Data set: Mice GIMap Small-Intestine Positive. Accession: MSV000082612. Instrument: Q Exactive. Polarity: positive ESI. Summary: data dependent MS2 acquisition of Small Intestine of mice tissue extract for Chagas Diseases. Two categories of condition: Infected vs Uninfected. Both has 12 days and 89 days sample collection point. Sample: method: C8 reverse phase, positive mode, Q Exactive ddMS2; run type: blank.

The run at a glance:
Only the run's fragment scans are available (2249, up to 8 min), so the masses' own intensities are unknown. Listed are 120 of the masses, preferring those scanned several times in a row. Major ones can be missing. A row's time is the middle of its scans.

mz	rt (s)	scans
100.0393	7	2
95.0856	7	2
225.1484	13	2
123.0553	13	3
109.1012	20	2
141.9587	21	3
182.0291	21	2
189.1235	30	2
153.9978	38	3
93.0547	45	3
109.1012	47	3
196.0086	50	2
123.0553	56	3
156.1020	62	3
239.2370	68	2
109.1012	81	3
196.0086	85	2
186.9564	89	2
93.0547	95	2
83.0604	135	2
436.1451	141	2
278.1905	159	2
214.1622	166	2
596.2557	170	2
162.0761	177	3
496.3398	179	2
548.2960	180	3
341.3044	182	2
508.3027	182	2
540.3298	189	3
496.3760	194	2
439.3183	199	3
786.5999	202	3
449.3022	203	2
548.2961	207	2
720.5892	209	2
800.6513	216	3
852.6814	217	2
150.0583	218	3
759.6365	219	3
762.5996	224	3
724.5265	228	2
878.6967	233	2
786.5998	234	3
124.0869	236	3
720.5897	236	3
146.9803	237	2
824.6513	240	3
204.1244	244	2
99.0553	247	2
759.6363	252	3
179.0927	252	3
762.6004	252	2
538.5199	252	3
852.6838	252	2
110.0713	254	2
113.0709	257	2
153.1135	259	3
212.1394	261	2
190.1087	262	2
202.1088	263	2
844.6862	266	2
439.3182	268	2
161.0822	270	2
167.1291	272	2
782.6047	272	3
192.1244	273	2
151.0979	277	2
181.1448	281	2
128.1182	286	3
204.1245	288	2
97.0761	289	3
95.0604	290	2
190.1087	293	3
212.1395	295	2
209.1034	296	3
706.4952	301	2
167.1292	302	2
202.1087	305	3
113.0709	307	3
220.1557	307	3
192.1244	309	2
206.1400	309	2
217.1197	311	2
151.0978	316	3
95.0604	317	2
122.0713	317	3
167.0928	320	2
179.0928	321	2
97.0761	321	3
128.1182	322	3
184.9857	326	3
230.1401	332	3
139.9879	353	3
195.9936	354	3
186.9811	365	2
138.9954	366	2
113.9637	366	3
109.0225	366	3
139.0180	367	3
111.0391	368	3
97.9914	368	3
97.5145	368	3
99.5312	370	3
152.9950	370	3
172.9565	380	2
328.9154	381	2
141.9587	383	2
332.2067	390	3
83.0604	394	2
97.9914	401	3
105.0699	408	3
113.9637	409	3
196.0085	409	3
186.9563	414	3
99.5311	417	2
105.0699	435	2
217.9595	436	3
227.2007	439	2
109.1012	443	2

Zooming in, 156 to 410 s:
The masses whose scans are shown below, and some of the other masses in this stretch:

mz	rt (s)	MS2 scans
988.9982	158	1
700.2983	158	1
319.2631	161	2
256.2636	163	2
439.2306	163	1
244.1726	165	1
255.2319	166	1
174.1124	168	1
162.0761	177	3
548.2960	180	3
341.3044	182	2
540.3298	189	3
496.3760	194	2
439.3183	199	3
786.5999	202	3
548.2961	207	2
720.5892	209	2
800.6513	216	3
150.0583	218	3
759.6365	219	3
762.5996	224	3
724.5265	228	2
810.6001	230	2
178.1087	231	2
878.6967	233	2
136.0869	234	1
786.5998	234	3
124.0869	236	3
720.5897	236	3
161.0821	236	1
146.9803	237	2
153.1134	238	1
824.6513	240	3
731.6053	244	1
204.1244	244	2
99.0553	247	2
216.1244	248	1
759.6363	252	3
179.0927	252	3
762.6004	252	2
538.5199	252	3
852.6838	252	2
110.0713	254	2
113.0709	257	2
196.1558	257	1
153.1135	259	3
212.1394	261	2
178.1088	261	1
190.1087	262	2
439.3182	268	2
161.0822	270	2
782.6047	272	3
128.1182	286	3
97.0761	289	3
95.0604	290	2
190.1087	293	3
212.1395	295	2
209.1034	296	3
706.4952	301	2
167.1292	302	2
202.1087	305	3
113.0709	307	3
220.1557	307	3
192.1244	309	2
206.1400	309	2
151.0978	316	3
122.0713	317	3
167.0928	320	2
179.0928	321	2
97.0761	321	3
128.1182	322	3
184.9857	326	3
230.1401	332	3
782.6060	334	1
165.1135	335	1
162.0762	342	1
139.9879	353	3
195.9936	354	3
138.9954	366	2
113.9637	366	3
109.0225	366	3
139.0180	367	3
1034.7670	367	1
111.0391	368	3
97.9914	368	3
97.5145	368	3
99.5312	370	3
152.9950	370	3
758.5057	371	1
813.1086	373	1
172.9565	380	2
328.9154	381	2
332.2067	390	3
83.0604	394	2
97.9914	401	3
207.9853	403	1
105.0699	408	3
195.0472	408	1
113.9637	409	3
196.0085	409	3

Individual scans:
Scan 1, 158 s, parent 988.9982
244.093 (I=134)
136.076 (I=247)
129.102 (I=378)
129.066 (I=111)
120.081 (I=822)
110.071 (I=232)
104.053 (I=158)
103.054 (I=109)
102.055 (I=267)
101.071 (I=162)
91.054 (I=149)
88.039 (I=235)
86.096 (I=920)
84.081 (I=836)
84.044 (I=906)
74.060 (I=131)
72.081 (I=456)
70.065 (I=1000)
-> By mass alone: 136.076 C8H10NO+, 129.102 C6H13N2O+, 129.066 C5H9N2O2+, 120.081 C8H10N+, 110.071 C5H8N3+, 103.054 C8H7+, 102.055 C4H8NO2+, 101.071 C4H9N2O+, 91.054 C7H7+, 88.039 C3H6NO2+, 86.096 C5H12N+, 84.081 C5H10N+, 84.044 C4H6NO+, 74.060 C3H8NO+, 72.081 C4H10N+, 70.065 C4H8N+. Possible markers: 136.076 (tyrosine immonium), 120.081 (phenylalanine immonium), 110.071 (histidine immonium). Formula: undetermined. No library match.

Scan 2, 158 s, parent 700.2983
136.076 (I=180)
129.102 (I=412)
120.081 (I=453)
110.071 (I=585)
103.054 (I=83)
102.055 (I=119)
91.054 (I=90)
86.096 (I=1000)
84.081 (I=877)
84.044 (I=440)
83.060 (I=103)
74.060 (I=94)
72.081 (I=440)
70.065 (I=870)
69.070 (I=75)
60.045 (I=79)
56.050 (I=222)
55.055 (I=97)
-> Formula candidates: C24H50N3O20+ 0.76. Assuming C24H50N3O20+: assigned product ions: 136.076 C8H10NO+, 129.102 C6H13N2O+, 120.081 C8H10N+, 110.071 C5H8N3+, 103.054 C8H7+, 102.055 C4H8NO2+, 91.054 C7H7+, 86.096 C5H12N+, 84.081 C5H10N+, 84.044 C4H6NO+, 83.060 C4H7N2+, 74.060 C3H8NO+, 72.081 C4H10N+, 70.065 C4H8N+, 69.070 C5H9+, 60.045 C2H6NO+, 56.050 C3H6N+, 55.055 C4H7+. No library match.

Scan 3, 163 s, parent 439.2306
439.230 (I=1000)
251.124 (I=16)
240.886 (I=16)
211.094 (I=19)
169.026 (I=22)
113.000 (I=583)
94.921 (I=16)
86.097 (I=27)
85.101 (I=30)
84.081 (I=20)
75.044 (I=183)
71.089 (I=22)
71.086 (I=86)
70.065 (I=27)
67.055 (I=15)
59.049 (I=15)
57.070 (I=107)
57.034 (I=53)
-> Best ion formula, uncertain: C21H36NaO8+. This ion alone may not settle the call. Confidence 0.67.
Peak formulas, by exact mass: m/z 439.230 precursor; m/z 85.101 C6H13+; m/z 75.044 C3H7O2+; m/z 71.086 C5H11+; m/z 57.070 C4H9+; m/z 57.034 C3H5O+

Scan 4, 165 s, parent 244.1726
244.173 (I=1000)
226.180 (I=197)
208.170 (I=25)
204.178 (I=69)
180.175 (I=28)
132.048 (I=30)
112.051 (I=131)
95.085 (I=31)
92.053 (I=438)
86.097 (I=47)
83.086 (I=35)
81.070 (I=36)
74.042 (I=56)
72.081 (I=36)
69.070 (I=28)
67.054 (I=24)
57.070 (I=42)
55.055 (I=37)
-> By mass alone: 95.085 C7H11+, 86.097 C5H12N+, 83.086 C6H11+, 81.070 C6H9+, 72.081 C4H10N+, 69.070 C5H9+, 67.054 C5H7+, 57.070 C4H9+, 55.055 C4H7+. Formula: undetermined. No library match.

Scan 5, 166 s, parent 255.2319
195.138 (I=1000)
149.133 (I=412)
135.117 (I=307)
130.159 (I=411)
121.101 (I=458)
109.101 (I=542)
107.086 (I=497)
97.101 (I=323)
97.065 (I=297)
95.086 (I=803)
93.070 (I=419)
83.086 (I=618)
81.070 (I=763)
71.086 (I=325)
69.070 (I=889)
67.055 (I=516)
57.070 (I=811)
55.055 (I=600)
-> By mass alone: 109.101 C8H13+, 97.101 C7H13+, 97.065 C6H9O+, 95.086 C7H11+, 83.086 C6H11+, 81.070 C6H9+, 71.086 C5H11+, 69.070 C5H9+, 67.055 C5H7+, 57.070 C4H9+, 55.055 C4H7+. Formula: undetermined. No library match.

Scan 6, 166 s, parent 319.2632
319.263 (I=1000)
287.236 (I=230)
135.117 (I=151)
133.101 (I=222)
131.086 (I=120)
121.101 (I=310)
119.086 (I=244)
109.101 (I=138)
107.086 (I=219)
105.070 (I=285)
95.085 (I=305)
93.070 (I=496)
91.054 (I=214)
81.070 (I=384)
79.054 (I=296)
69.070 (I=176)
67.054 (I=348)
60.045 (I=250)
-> A weak lead: FA 20:3;O methyl ester, C21H36O3, [M+H-H2O]+. Confidence 0.74.
Peak formulas, by exact mass: m/z 319.263 precursor; m/z 287.236 C20H31O+ (CH4O lost); m/z 135.117 C10H15+; m/z 133.101 C10H13+; m/z 131.086 C10H11+; m/z 121.101 C9H13+; m/z 119.086 C9H11+; m/z 109.101 C8H13+; m/z 107.086 C8H11+; m/z 105.070 C8H9+; m/z 95.085 C7H11+; m/z 93.070 C7H9+; m/z 91.054 C7H7+; m/z 81.070 C6H9+; m/z 79.054 C6H7+; m/z 69.070 C5H9+; m/z 67.054 C5H7+

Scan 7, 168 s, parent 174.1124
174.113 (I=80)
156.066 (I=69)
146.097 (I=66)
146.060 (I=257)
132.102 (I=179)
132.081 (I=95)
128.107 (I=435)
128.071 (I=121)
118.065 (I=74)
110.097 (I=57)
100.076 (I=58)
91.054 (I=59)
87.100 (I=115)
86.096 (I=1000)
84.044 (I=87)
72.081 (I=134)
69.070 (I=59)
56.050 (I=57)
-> C8H16NO3+; most likely C8H15NO3 as [M+H]+. No structure assigned. Confidence 0.83. Likely class: Carboxylic acids and derivatives. A better scan would help confirm this.
Peak formulas, by exact mass: m/z 174.113 precursor; m/z 132.102 C6H14NO2+ (C2H2O lost); m/z 128.107 C7H14NO+ (CH2O2 lost); m/z 128.071 C6H10NO2+ (C2H6O lost); m/z 110.097 C7H12N+ (CH2O2 + H2O lost); m/z 100.076 C5H10NO+ (C3H6O2 lost); m/z 91.054 C7H7+; m/z 86.096 C5H12N+ (C3H4O3 lost); m/z 84.044 C4H6NO+ (C4H10O2 lost); m/z 72.081 C4H10N+; m/z 69.070 C5H9+; m/z 56.050 C3H6N+
Chance of each structure for C8H15NO3 [M+H]+: N-acetyl-l-leucine, CC(=O)NC(CC(C)C)C(=O)O, p=24%; N-Acetyl-allo-isoleucine, CCC(C)C(NC(C)=O)C(=O)O, p=12%; N-acetyl-d-norleucine, CCCCC(NC(C)=O)C(=O)O, p=5%; something else, p=59%

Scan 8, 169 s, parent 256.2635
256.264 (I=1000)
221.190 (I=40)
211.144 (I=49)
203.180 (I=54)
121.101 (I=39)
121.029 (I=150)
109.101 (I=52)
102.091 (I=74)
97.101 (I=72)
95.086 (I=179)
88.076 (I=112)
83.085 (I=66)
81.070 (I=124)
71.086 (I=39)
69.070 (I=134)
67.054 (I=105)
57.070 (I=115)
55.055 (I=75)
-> C16H34NO+; most likely C16H33NO as [M+H]+. No structure assigned. Confidence 0.72.
Peak formulas, by exact mass: m/z 256.264 precursor; m/z 121.101 C9H13+; m/z 109.101 C8H13+; m/z 102.091 C5H12NO+; m/z 97.101 C7H13+; m/z 95.086 C7H11+; m/z 88.076 C4H10NO+; m/z 83.085 C6H11+; m/z 81.070 C6H9+; m/z 71.086 C5H11+; m/z 69.070 C5H9+; m/z 67.054 C5H7+; m/z 57.070 C4H9+; m/z 55.055 C4H7+

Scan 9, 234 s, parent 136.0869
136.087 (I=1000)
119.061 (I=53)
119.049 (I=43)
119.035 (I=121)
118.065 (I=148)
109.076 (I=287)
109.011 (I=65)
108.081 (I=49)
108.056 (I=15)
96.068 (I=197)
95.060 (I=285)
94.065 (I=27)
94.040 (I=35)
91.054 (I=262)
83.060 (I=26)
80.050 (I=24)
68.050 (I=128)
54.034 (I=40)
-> Composition C7H10N3+; not identified further. Confidence 1.00.
Peak formulas, by exact mass: m/z 136.087 precursor; m/z 119.061 C7H7N2+ (NH3 lost); m/z 109.076 C6H9N2+ (HCN lost); m/z 108.056 C5H6N3+ (C2H4 lost); m/z 95.060 C5H7N2+ (C2H3N lost); m/z 94.065 C6H8N+ (CH2N2 lost); m/z 94.040 C4H4N3+ (C3H6 lost); m/z 83.060 C4H7N2+ (C3H3N lost); m/z 80.050 C5H6N+ (C2H4N2 lost); m/z 68.050 C4H6N+ (C3H4N2 lost); m/z 54.034 C3H4N+ (C4H6N2 lost)

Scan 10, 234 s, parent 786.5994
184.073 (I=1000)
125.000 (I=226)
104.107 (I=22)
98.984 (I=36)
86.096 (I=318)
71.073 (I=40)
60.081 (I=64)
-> Level 3: PC 36:2 | C44H84NO8P | [M+H]+.
Peak formulas, by exact mass: m/z 184.073 C5H15NO4P+; m/z 125.000 C2H6O4P+; m/z 86.096 C5H12N+; m/z 60.081 C3H10N+

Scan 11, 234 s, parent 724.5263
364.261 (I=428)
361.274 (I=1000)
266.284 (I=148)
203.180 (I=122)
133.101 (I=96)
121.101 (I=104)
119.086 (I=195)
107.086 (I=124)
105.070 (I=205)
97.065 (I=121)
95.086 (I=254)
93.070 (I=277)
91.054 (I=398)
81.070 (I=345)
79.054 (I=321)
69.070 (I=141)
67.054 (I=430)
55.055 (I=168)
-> Composition C41H75NO7P+; not identified further. Confidence 1.00. Likely class: Glycerophospholipids.
Peak formulas, by exact mass: m/z 364.261 C18H39NO4P+; m/z 361.274 C23H37O3+; m/z 266.284 C18H36N+; m/z 203.180 C15H23+; m/z 133.101 C10H13+; m/z 121.101 C9H13+; m/z 119.086 C9H11+; m/z 107.086 C8H11+; m/z 105.070 C8H9+; m/z 97.065 C6H9O+; m/z 95.086 C7H11+; m/z 93.070 C7H9+; m/z 91.054 C7H7+; m/z 81.070 C6H9+; m/z 79.054 C6H7+; m/z 69.070 C5H9+; m/z 67.054 C5H7+; m/z 55.055 C4H7+

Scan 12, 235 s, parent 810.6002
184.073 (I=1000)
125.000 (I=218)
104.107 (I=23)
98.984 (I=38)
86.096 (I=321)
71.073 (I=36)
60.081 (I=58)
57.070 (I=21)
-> Level 3: PC 38:4 | C46H84NO8P | [M+H]+.
Peak formulas, by exact mass: m/z 184.073 C5H15NO4P+; m/z 125.000 C2H6O4P+; m/z 86.096 C5H12N+; m/z 60.081 C3H10N+

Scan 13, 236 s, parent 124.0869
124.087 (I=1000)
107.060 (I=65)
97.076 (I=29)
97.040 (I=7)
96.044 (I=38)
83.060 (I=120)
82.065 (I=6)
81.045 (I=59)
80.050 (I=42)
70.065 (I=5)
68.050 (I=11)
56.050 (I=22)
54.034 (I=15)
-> Composition C6H10N3+; not identified further. Confidence 1.00.
Peak formulas, by exact mass: m/z 124.087 precursor; m/z 107.060 C6H7N2+ (NH3 lost); m/z 97.076 C5H9N2+ (HCN lost); m/z 83.060 C4H7N2+ (C2H3N lost); m/z 82.065 C5H8N+ (CH2N2 lost); m/z 81.045 C4H5N2+ (C2H5N lost); m/z 80.050 C5H6N+ (CH4N2 lost); m/z 70.065 C4H8N+ (C2H2N2 lost); m/z 68.050 C4H6N+ (C2H4N2 lost); m/z 56.050 C3H6N+ (C3H4N2 lost); m/z 54.034 C3H4N+ (C3H6N2 lost)

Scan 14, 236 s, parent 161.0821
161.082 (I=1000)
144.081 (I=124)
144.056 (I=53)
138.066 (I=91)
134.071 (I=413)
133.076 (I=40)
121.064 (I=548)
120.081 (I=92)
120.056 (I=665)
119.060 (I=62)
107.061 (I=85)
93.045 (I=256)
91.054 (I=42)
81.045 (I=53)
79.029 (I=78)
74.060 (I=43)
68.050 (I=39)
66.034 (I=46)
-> Composition C8H9N4+; not identified further. Confidence 1.00.
Peak formulas, by exact mass: m/z 161.082 precursor; m/z 144.056 C8H6N3+ (NH3 lost); m/z 134.071 C7H8N3+ (HCN lost); m/z 121.064 C6H7N3+•; m/z 120.056 C6H6N3+ (C2H3N lost); m/z 119.060 C7H7N2+ (CH2N2 lost); m/z 107.061 C6H7N2+ (C2H2N2 lost); m/z 93.045 C5H5N2+ (C3H4N2 lost); m/z 81.045 C4H5N2+ (C4H4N2 lost); m/z 79.029 C4H3N2+ (C4H6N2 lost); m/z 68.050 C4H6N+ (C4H3N3 lost); m/z 66.034 C4H4N+ (C4H5N3 lost)

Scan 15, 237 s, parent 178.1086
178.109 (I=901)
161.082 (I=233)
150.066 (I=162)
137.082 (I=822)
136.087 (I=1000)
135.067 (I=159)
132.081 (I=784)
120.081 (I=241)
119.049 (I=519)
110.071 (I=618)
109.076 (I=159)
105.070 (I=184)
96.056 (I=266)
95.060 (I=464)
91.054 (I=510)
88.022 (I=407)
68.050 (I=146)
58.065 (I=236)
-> Composition C8H12N5+; not identified further. Confidence 1.00.
Peak formulas, by exact mass: m/z 178.109 precursor; m/z 161.082 C8H9N4+ (NH3 lost); m/z 137.082 C6H9N4+ (C2H3N lost); m/z 136.087 C7H10N3+ (CH2N2 lost); m/z 135.067 C6H7N4+ (C2H5N lost); m/z 110.071 C5H8N3+ (C3H4N2 lost); m/z 109.076 C6H9N2+ (C2H3N3 lost); m/z 96.056 C4H6N3+ (C4H6N2 lost); m/z 95.060 C5H7N2+ (C3H5N3 lost); m/z 68.050 C4H6N+; m/z 58.065 C3H8N+

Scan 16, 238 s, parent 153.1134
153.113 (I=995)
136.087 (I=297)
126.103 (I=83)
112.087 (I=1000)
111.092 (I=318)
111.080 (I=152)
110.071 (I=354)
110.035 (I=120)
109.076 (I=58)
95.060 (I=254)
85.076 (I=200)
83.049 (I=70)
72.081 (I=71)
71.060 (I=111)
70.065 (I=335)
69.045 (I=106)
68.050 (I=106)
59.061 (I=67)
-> Composition C7H13N4+; not identified further. Confidence 1.00.
Peak formulas, by exact mass: m/z 153.113 precursor; m/z 136.087 C7H10N3+ (NH3 lost); m/z 126.103 C6H12N3+ (HCN lost); m/z 112.087 C5H10N3+ (C2H3N lost); m/z 111.092 C6H11N2+ (CH2N2 lost); m/z 110.071 C5H8N3+ (C2H5N lost); m/z 109.076 C6H9N2+ (CH4N2 lost); m/z 95.060 C5H7N2+ (C2H6N2 lost); m/z 85.076 C4H9N2+ (C3H4N2 lost); m/z 72.081 C4H10N+ (C3H3N3 lost); m/z 71.060 C3H7N2+ (C4H6N2 lost); m/z 70.065 C4H8N+ (C3H5N3 lost); m/z 69.045 C3H5N2+ (C4H8N2 lost); m/z 68.050 C4H6N+ (C3H7N3 lost); m/z 59.061 C2H7N2+ (C5H6N2 lost)

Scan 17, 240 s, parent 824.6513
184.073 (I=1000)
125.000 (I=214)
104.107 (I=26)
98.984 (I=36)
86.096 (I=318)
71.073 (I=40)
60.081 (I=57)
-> Lipid: PC O-40:4 (C48H90NO7P, [M+H]+).
Peak formulas, by exact mass: m/z 184.073 C5H15NO4P+; m/z 125.000 C2H6O4P+; m/z 86.096 C5H12N+; m/z 60.081 C3H10N+

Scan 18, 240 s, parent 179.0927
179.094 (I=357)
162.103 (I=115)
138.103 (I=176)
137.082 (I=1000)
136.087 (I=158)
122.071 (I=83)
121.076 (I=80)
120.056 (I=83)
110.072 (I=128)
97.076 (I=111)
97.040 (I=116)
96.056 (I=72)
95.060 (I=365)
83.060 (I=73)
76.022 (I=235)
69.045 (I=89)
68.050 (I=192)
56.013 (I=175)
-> Composition C8H11N4O+; not identified further. Confidence 0.95.
Peak formulas, by exact mass: m/z 179.094 precursor; m/z 137.082 C6H9N4+ (C2H2O lost); m/z 136.087 C7H10N3+ (HNCO lost); m/z 122.071 C6H8N3+ (C2H3NO lost); m/z 121.076 C7H9N2+ (CH2N2O lost); m/z 120.056 C6H6N3+ (C2H5NO lost); m/z 110.072 C5H8N3+ (C3H3NO lost); m/z 97.076 C5H9N2+ (C3H2N2O lost); m/z 97.040 C4H5N2O+ (C4H6N2 lost); m/z 96.056 C4H6N3+ (C4H5NO lost); m/z 95.060 C5H7N2+ (C3H4N2O lost); m/z 83.060 C4H7N2+ (C4H4N2O lost); m/z 69.045 C3H5N2+; m/z 68.050 C4H6N+; m/z 56.013 C2H2NO+

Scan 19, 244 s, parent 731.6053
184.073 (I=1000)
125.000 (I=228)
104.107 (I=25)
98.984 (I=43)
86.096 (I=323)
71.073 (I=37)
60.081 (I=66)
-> Fragments are those of a sphingomyelin. Mass fits SM 36:1;O2, C41H83N2O6P, as [M+H]+.
Peak formulas, by exact mass: m/z 184.073 C5H15NO4P+; m/z 125.000 C2H6O4P+; m/z 98.984 H4O4P+; m/z 86.096 C5H12N+; m/z 60.081 C3H10N+

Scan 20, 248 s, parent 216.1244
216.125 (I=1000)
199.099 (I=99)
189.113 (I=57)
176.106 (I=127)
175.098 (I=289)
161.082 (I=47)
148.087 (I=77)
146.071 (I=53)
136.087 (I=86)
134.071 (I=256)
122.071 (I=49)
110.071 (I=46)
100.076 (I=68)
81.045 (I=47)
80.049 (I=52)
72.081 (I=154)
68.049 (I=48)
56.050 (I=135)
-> Composition C11H14N5+; not identified further. Confidence 0.98.
Peak formulas, by exact mass: m/z 216.125 precursor; m/z 189.113 C10H13N4+ (HCN lost); m/z 176.106 C9H12N4+•; m/z 175.098 C9H11N4+ (C2H3N lost); m/z 161.082 C8H9N4+ (C3H5N lost); m/z 148.087 C8H10N3+ (C3H4N2 lost); m/z 146.071 C8H8N3+ (C3H6N2 lost); m/z 136.087 C7H10N3+ (C4H4N2 lost); m/z 134.071 C7H8N3+ (C4H6N2 lost); m/z 122.071 C6H8N3+ (C5H6N2 lost); m/z 110.071 C5H8N3+; m/z 81.045 C4H5N2+; m/z 80.049 C5H6N+; m/z 72.081 C4H10N+; m/z 68.049 C4H6N+; m/z 56.050 C3H6N+

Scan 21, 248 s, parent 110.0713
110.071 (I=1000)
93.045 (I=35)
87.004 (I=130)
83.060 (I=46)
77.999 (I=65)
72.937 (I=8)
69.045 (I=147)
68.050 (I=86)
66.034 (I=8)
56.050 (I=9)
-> Composition C5H8N3+; not identified further. Confidence 1.00.
Peak formulas, by exact mass: m/z 110.071 precursor; m/z 93.045 C5H5N2+ (NH3 lost); m/z 83.060 C4H7N2+ (HCN lost); m/z 69.045 C3H5N2+ (C2H3N lost); m/z 68.050 C4H6N+ (CH2N2 lost); m/z 66.034 C4H4N+ (CH4N2 lost); m/z 56.050 C3H6N+ (C2H2N2 lost)

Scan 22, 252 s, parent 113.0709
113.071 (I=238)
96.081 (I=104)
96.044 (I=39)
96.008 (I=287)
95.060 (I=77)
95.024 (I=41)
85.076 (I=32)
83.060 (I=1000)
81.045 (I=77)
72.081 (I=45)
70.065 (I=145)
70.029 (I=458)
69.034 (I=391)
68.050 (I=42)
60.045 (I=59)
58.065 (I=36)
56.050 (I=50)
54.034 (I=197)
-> C5H9N2O+; most likely C5H8N2O as [M+H]+. No structure assigned. Confidence 0.73.
Peak formulas, by exact mass: m/z 113.071 precursor; m/z 95.060 C5H7N2+ (H2O lost); m/z 83.060 C4H7N2+ (CH2O lost); m/z 81.045 C4H5N2+ (CH4O lost); m/z 70.065 C4H8N+ (HNCO lost); m/z 70.029 C3H4NO+ (C2H5N lost); m/z 69.034 C4H5O+ (CH4N2 lost); m/z 68.050 C4H6N+ (CH3NO lost); m/z 60.045 C2H6NO+ (C3H3N lost); m/z 56.050 C3H6N+ (C2H3NO lost); m/z 54.034 C3H4N+ (C2H5NO lost)
Chance of each structure for C5H8N2O [M+H]+: 2H-pyrimidin-1-ylmethanol, OCN1C=CC=NC1, p=13%; something else, p=87%

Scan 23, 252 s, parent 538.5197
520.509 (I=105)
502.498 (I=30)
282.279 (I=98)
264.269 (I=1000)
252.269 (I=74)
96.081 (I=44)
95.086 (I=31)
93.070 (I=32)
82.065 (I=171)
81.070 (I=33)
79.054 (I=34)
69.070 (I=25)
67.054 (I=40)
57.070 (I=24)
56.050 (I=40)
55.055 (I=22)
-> Cer 18:1;O2/16:0, C34H67NO3, [M+H]+; ceramide by its class-specific fragments.
Peak formulas, by exact mass: m/z 520.509 C34H66NO2+ (H2O lost); m/z 282.279 C18H36NO+; m/z 264.269 C18H34N+; m/z 252.269 C17H34N+; m/z 96.081 C6H10N+; m/z 82.065 C5H8N+

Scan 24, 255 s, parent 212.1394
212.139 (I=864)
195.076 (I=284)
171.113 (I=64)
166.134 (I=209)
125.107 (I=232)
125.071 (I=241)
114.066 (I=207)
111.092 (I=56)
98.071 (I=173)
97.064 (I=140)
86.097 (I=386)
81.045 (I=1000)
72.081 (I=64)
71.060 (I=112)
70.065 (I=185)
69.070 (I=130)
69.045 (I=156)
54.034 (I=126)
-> C10H18N3O2+; most likely C10H17N3O2 as [M+H]+. No structure assigned. Confidence 0.94. Likely class: Carboxylic acids and derivatives.
Peak formulas, by exact mass: m/z 212.139 precursor; m/z 171.113 C8H15N2O2+ (C2H3N lost); m/z 166.134 C9H16N3+ (CH2O2 lost); m/z 125.107 C7H13N2+ (C3H5NO2 lost); m/z 125.071 C6H9N2O+ (C4H9NO lost); m/z 114.066 C4H8N3O+ (C6H10O lost); m/z 111.092 C6H11N2+; m/z 98.071 C4H8N3+; m/z 97.064 C6H9O+; m/z 86.097 C5H12N+; m/z 81.045 C4H5N2+; m/z 72.081 C4H10N+; m/z 71.060 C3H7N2+; m/z 70.065 C4H8N+; m/z 69.070 C5H9+; m/z 69.045 C3H5N2+; m/z 54.034 C3H4N+

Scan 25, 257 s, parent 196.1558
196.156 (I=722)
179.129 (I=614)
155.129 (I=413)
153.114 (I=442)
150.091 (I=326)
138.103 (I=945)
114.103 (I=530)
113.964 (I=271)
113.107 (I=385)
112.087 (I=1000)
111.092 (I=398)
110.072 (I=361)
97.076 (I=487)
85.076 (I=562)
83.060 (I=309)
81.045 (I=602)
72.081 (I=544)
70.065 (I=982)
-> Composition C9H18N5+; not identified further. Confidence 0.98.
Peak formulas, by exact mass: m/z 196.156 precursor; m/z 179.129 C9H15N4+ (NH3 lost); m/z 155.129 C7H15N4+ (C2H3N lost); m/z 153.114 C7H13N4+ (C2H5N lost); m/z 138.103 C7H12N3+ (C2H6N2 lost); m/z 114.103 C5H12N3+ (C4H6N2 lost); m/z 113.107 C6H13N2+ (C3H5N3 lost); m/z 112.087 C5H10N3+ (C4H8N2 lost); m/z 111.092 C6H11N2+ (C3H7N3 lost); m/z 110.072 C5H8N3+ (C4H10N2 lost); m/z 97.076 C5H9N2+ (C4H9N3 lost); m/z 85.076 C4H9N2+; m/z 83.060 C4H7N2+; m/z 81.045 C4H5N2+; m/z 72.081 C4H10N+; m/z 70.065 C4H8N+

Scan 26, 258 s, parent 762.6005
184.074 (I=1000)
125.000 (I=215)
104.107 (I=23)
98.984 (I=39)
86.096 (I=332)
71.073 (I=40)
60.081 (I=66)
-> PC 34:0, C42H84NO8P, [M+H]+; phosphatidylcholine by its class-specific fragments.
Peak formulas, by exact mass: m/z 184.074 C5H15NO4P+; m/z 125.000 C2H6O4P+; m/z 86.096 C5H12N+; m/z 60.081 C3H10N+

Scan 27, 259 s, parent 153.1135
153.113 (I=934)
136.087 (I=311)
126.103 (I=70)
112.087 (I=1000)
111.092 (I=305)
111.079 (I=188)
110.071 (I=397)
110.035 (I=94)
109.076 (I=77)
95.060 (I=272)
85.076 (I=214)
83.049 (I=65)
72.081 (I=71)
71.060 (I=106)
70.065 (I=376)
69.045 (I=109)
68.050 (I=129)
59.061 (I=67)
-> Composition C7H13N4+; not identified further. Confidence 0.99.
Peak formulas, by exact mass: m/z 153.113 precursor; m/z 136.087 C7H10N3+ (NH3 lost); m/z 126.103 C6H12N3+ (HCN lost); m/z 112.087 C5H10N3+ (C2H3N lost); m/z 111.092 C6H11N2+ (CH2N2 lost); m/z 110.071 C5H8N3+ (C2H5N lost); m/z 109.076 C6H9N2+ (CH4N2 lost); m/z 95.060 C5H7N2+ (C2H6N2 lost); m/z 85.076 C4H9N2+ (C3H4N2 lost); m/z 72.081 C4H10N+ (C3H3N3 lost); m/z 71.060 C3H7N2+ (C4H6N2 lost); m/z 70.065 C4H8N+ (C3H5N3 lost); m/z 69.045 C3H5N2+ (C4H8N2 lost); m/z 68.050 C4H6N+ (C3H7N3 lost); m/z 59.061 C2H7N2+ (C5H6N2 lost)

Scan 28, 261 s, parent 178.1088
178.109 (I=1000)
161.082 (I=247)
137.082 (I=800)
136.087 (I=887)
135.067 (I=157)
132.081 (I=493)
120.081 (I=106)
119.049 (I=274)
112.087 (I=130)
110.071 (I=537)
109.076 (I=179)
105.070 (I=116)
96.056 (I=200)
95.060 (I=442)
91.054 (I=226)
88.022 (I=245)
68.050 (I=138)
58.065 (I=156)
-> Composition C8H12N5+; not identified further. Confidence 1.00.
Peak formulas, by exact mass: m/z 178.109 precursor; m/z 161.082 C8H9N4+ (NH3 lost); m/z 137.082 C6H9N4+ (C2H3N lost); m/z 136.087 C7H10N3+ (CH2N2 lost); m/z 135.067 C6H7N4+ (C2H5N lost); m/z 112.087 C5H10N3+ (C3H2N2 lost); m/z 110.071 C5H8N3+ (C3H4N2 lost); m/z 109.076 C6H9N2+ (C2H3N3 lost); m/z 96.056 C4H6N3+ (C4H6N2 lost); m/z 95.060 C5H7N2+ (C3H5N3 lost); m/z 68.050 C4H6N+; m/z 58.065 C3H8N+

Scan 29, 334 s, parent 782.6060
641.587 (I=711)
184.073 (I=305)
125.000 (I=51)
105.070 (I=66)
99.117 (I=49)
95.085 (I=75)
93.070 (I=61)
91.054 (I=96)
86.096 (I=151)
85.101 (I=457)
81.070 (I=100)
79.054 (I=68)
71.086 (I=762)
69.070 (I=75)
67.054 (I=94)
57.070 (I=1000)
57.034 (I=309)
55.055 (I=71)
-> Best ion formula, uncertain: C45H85NO7P+. This ion alone may not settle the call. Confidence 0.70.
Peak formulas, by exact mass: m/z 641.587 C43H77O3+; m/z 184.073 C5H15NO4P+; m/z 125.000 C2H6O4P+; m/z 105.070 C8H9+; m/z 99.117 C7H15+; m/z 95.085 C7H11+; m/z 93.070 C7H9+; m/z 91.054 C7H7+; m/z 86.096 C5H12N+; m/z 85.101 C6H13+; m/z 81.070 C6H9+; m/z 79.054 C6H7+; m/z 71.086 C5H11+; m/z 69.070 C5H9+; m/z 67.054 C5H7+; m/z 57.070 C4H9+; m/z 57.034 C3H5O+; m/z 55.055 C4H7+

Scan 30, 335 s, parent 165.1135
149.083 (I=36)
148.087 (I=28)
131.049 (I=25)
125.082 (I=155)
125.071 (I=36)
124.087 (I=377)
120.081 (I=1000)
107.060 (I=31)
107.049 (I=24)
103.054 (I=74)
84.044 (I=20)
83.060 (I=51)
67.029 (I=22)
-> Composition C8H13N4+; not identified further.

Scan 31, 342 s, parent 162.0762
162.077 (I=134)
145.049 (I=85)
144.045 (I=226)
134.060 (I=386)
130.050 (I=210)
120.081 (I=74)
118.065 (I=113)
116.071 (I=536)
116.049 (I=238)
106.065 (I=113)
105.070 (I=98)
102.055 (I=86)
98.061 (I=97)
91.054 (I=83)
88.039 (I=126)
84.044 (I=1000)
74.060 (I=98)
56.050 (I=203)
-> Tentatively Glutamic acid gamma methyl ester, COC(=O)CCC(N)C(=O)O or a related isomer (C6H11NO4, [M+H]+). Confidence 0.61. Likely class: Carboxylic acids and derivatives.
Peak formulas, by exact mass: m/z 162.077 precursor; m/z 130.050 C5H8NO3+ (CH4O lost); m/z 116.071 C5H10NO2+ (CH2O2 lost); m/z 102.055 C4H8NO2+ (C2H4O2 lost); m/z 98.061 C5H8NO+ (CH2O2 + H2O lost); m/z 88.039 C3H6NO2+ (C3H6O2 lost); m/z 84.044 C4H6NO+ (C2H6O3 lost); m/z 74.060 C3H8NO+ (C3H4O3 lost); m/z 56.050 C3H6N+
Chance of each structure for C6H11NO4 [M+H]+: Glutamic acid gamma methyl ester, COC(=O)CCC(N)C(=O)O, p=30%; Aminoadipate, NC(CCCC(=O)O)C(=O)O, p=4%; methyl glutamate, COC(=O)C(N)CCC(=O)O, p=3%; something else, p=63%

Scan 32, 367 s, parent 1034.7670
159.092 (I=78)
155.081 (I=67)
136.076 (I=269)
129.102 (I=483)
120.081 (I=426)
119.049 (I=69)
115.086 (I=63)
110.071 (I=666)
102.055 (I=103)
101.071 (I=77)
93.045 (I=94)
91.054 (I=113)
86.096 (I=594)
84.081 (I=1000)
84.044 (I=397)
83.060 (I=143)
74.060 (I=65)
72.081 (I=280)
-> By mass alone: 159.092 C10H11N2+, 155.081 C7H11N2O2+, 136.076 C8H10NO+, 129.102 C6H13N2O+, 120.081 C8H10N+, 115.086 C5H11N2O+, 110.071 C5H8N3+, 102.055 C4H8NO2+, 101.071 C4H9N2O+, 93.045 C5H5N2+, 91.054 C7H7+, 86.096 C5H12N+, 84.081 C5H10N+, 84.044 C4H6NO+, 83.060 C4H7N2+, 74.060 C3H8NO+, 72.081 C4H10N+. Possible markers: 136.076 (tyrosine immonium), 120.081 (phenylalanine immonium), 110.071 (histidine immonium). Formula: undetermined. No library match.

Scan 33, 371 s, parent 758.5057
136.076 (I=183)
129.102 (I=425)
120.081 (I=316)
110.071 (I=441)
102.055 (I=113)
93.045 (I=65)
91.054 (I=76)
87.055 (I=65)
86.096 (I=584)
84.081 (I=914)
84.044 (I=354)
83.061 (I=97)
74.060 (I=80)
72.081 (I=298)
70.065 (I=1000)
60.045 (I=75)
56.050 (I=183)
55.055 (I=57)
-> By mass alone: 136.076 C8H10NO+, 129.102 C6H13N2O+, 120.081 C8H10N+, 110.071 C5H8N3+, 102.055 C4H8NO2+, 93.045 C5H5N2+, 91.054 C7H7+, 87.055 C3H7N2O+, 86.096 C5H12N+, 84.081 C5H10N+, 84.044 C4H6NO+, 83.061 C4H7N2+, 74.060 C3H8NO+, 72.081 C4H10N+, 70.065 C4H8N+, 60.045 C2H6NO+, 56.050 C3H6N+, 55.055 C4H7+. Possible markers: 136.076 (tyrosine immonium), 120.081 (phenylalanine immonium), 110.071 (histidine immonium). Formula candidates: C41H68N5O8+ 0.12. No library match.

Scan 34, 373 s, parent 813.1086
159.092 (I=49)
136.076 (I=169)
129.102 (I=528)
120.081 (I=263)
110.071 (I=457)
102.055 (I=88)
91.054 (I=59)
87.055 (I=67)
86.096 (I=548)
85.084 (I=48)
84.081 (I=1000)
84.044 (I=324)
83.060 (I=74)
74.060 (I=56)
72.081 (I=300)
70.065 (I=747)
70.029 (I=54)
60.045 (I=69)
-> By mass alone: 136.076 C8H10NO+, 129.102 C6H13N2O+, 120.081 C8H10N+, 110.071 C5H8N3+, 102.055 C4H8NO2+, 91.054 C7H7+, 87.055 C3H7N2O+, 86.096 C5H12N+, 84.081 C5H10N+, 84.044 C4H6NO+, 83.060 C4H7N2+, 74.060 C3H8NO+, 72.081 C4H10N+, 70.065 C4H8N+, 70.029 C3H4NO+, 60.045 C2H6NO+. Possible markers: 136.076 (tyrosine immonium), 120.081 (phenylalanine immonium), 110.071 (histidine immonium). Formula: undetermined. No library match.

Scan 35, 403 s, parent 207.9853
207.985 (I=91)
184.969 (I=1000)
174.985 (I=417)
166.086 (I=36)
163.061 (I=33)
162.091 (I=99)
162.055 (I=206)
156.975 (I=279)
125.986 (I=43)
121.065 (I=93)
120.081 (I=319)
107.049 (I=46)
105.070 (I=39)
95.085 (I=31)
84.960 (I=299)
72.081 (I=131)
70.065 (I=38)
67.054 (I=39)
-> Formula: undetermined. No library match.

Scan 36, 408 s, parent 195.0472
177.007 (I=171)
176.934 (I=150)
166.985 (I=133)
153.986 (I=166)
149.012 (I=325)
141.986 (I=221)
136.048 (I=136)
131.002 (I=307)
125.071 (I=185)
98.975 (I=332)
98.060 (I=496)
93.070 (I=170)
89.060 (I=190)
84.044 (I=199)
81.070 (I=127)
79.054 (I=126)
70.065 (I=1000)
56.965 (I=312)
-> By mass alone: 93.070 C7H9+, 81.070 C6H9+, 79.054 C6H7+. Formula: undetermined. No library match.

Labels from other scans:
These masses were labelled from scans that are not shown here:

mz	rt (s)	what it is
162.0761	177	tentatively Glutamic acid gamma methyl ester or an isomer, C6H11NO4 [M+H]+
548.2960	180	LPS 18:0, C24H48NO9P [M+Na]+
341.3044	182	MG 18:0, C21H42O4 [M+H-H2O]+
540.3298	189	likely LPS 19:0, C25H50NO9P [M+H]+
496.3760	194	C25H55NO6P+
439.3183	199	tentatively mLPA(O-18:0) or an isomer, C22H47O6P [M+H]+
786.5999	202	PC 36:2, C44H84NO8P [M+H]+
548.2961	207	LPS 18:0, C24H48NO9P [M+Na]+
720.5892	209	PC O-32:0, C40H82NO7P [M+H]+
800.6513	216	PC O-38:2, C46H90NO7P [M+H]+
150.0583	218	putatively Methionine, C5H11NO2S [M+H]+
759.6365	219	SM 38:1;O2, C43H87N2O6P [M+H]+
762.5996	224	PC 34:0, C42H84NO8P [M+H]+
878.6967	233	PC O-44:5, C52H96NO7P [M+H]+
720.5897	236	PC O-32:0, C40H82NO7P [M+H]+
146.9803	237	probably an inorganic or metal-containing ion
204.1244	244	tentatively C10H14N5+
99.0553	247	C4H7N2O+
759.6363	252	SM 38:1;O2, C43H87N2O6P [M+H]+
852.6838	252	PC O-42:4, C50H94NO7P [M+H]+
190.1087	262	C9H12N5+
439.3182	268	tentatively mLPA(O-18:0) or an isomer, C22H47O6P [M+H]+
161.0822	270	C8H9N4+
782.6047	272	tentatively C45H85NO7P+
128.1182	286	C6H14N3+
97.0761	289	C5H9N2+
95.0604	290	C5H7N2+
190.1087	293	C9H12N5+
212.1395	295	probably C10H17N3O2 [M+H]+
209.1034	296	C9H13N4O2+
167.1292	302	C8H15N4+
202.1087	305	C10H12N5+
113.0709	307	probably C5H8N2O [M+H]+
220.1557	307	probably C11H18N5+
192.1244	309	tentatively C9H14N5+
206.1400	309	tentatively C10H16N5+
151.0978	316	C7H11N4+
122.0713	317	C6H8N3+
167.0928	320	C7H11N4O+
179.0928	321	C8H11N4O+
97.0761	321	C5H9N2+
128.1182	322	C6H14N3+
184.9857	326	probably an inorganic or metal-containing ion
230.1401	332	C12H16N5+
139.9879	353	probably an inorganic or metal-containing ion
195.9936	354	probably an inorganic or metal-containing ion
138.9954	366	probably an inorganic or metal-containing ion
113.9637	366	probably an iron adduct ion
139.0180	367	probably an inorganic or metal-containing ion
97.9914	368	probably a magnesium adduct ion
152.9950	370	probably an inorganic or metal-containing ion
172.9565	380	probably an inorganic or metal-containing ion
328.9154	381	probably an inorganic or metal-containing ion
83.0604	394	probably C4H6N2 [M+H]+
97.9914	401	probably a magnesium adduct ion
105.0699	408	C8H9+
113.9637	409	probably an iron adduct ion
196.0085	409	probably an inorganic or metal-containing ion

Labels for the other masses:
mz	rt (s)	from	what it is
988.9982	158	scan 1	unknown
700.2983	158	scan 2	unknown
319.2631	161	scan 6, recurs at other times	tentatively FA 20:3;O methyl ester, C21H36O3 [M+H-H2O]+ (perhaps background, or a peak's tail)
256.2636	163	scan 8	probably C16H33NO [M+H]+
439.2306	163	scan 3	tentatively C21H36NaO8+
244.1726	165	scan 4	unknown
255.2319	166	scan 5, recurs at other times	unknown (perhaps background, or a peak's tail)
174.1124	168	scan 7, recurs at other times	probably C8H15NO3 [M+H]+ (perhaps background, or a peak's tail)
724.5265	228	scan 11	C41H75NO7P+
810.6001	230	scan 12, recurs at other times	PC 38:4, C46H84NO8P [M+H]+ (perhaps background, or a peak's tail)
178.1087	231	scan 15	C8H12N5+
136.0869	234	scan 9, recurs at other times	C7H10N3+ (perhaps background, or a peak's tail)
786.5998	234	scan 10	PC 36:2, C44H84NO8P [M+H]+
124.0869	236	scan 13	C6H10N3+
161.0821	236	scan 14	C8H9N4+
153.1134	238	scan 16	C7H13N4+
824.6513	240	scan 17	PC O-40:4, C48H90NO7P [M+H]+
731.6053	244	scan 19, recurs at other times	SM 36:1;O2, C41H83N2O6P [M+H]+ (perhaps background, or a peak's tail)
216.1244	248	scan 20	C11H14N5+
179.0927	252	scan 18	C8H11N4O+
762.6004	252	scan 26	PC 34:0, C42H84NO8P [M+H]+
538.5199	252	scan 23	Cer 18:1;O2/16:0, C34H67NO3 [M+H]+
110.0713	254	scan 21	C5H8N3+
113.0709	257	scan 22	probably C5H8N2O [M+H]+
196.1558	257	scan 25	C9H18N5+
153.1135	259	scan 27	C7H13N4+
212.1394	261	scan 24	probably C10H17N3O2 [M+H]+
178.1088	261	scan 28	C8H12N5+
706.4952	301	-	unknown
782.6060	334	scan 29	tentatively C45H85NO7P+
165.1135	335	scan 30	probably C8H13N4+
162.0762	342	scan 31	tentatively Glutamic acid gamma methyl ester or an isomer, C6H11NO4 [M+H]+
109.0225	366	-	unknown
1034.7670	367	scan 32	unknown
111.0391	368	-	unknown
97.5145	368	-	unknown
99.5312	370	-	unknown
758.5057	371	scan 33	unknown
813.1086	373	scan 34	unknown
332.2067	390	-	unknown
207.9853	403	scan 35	unknown
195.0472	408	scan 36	unknown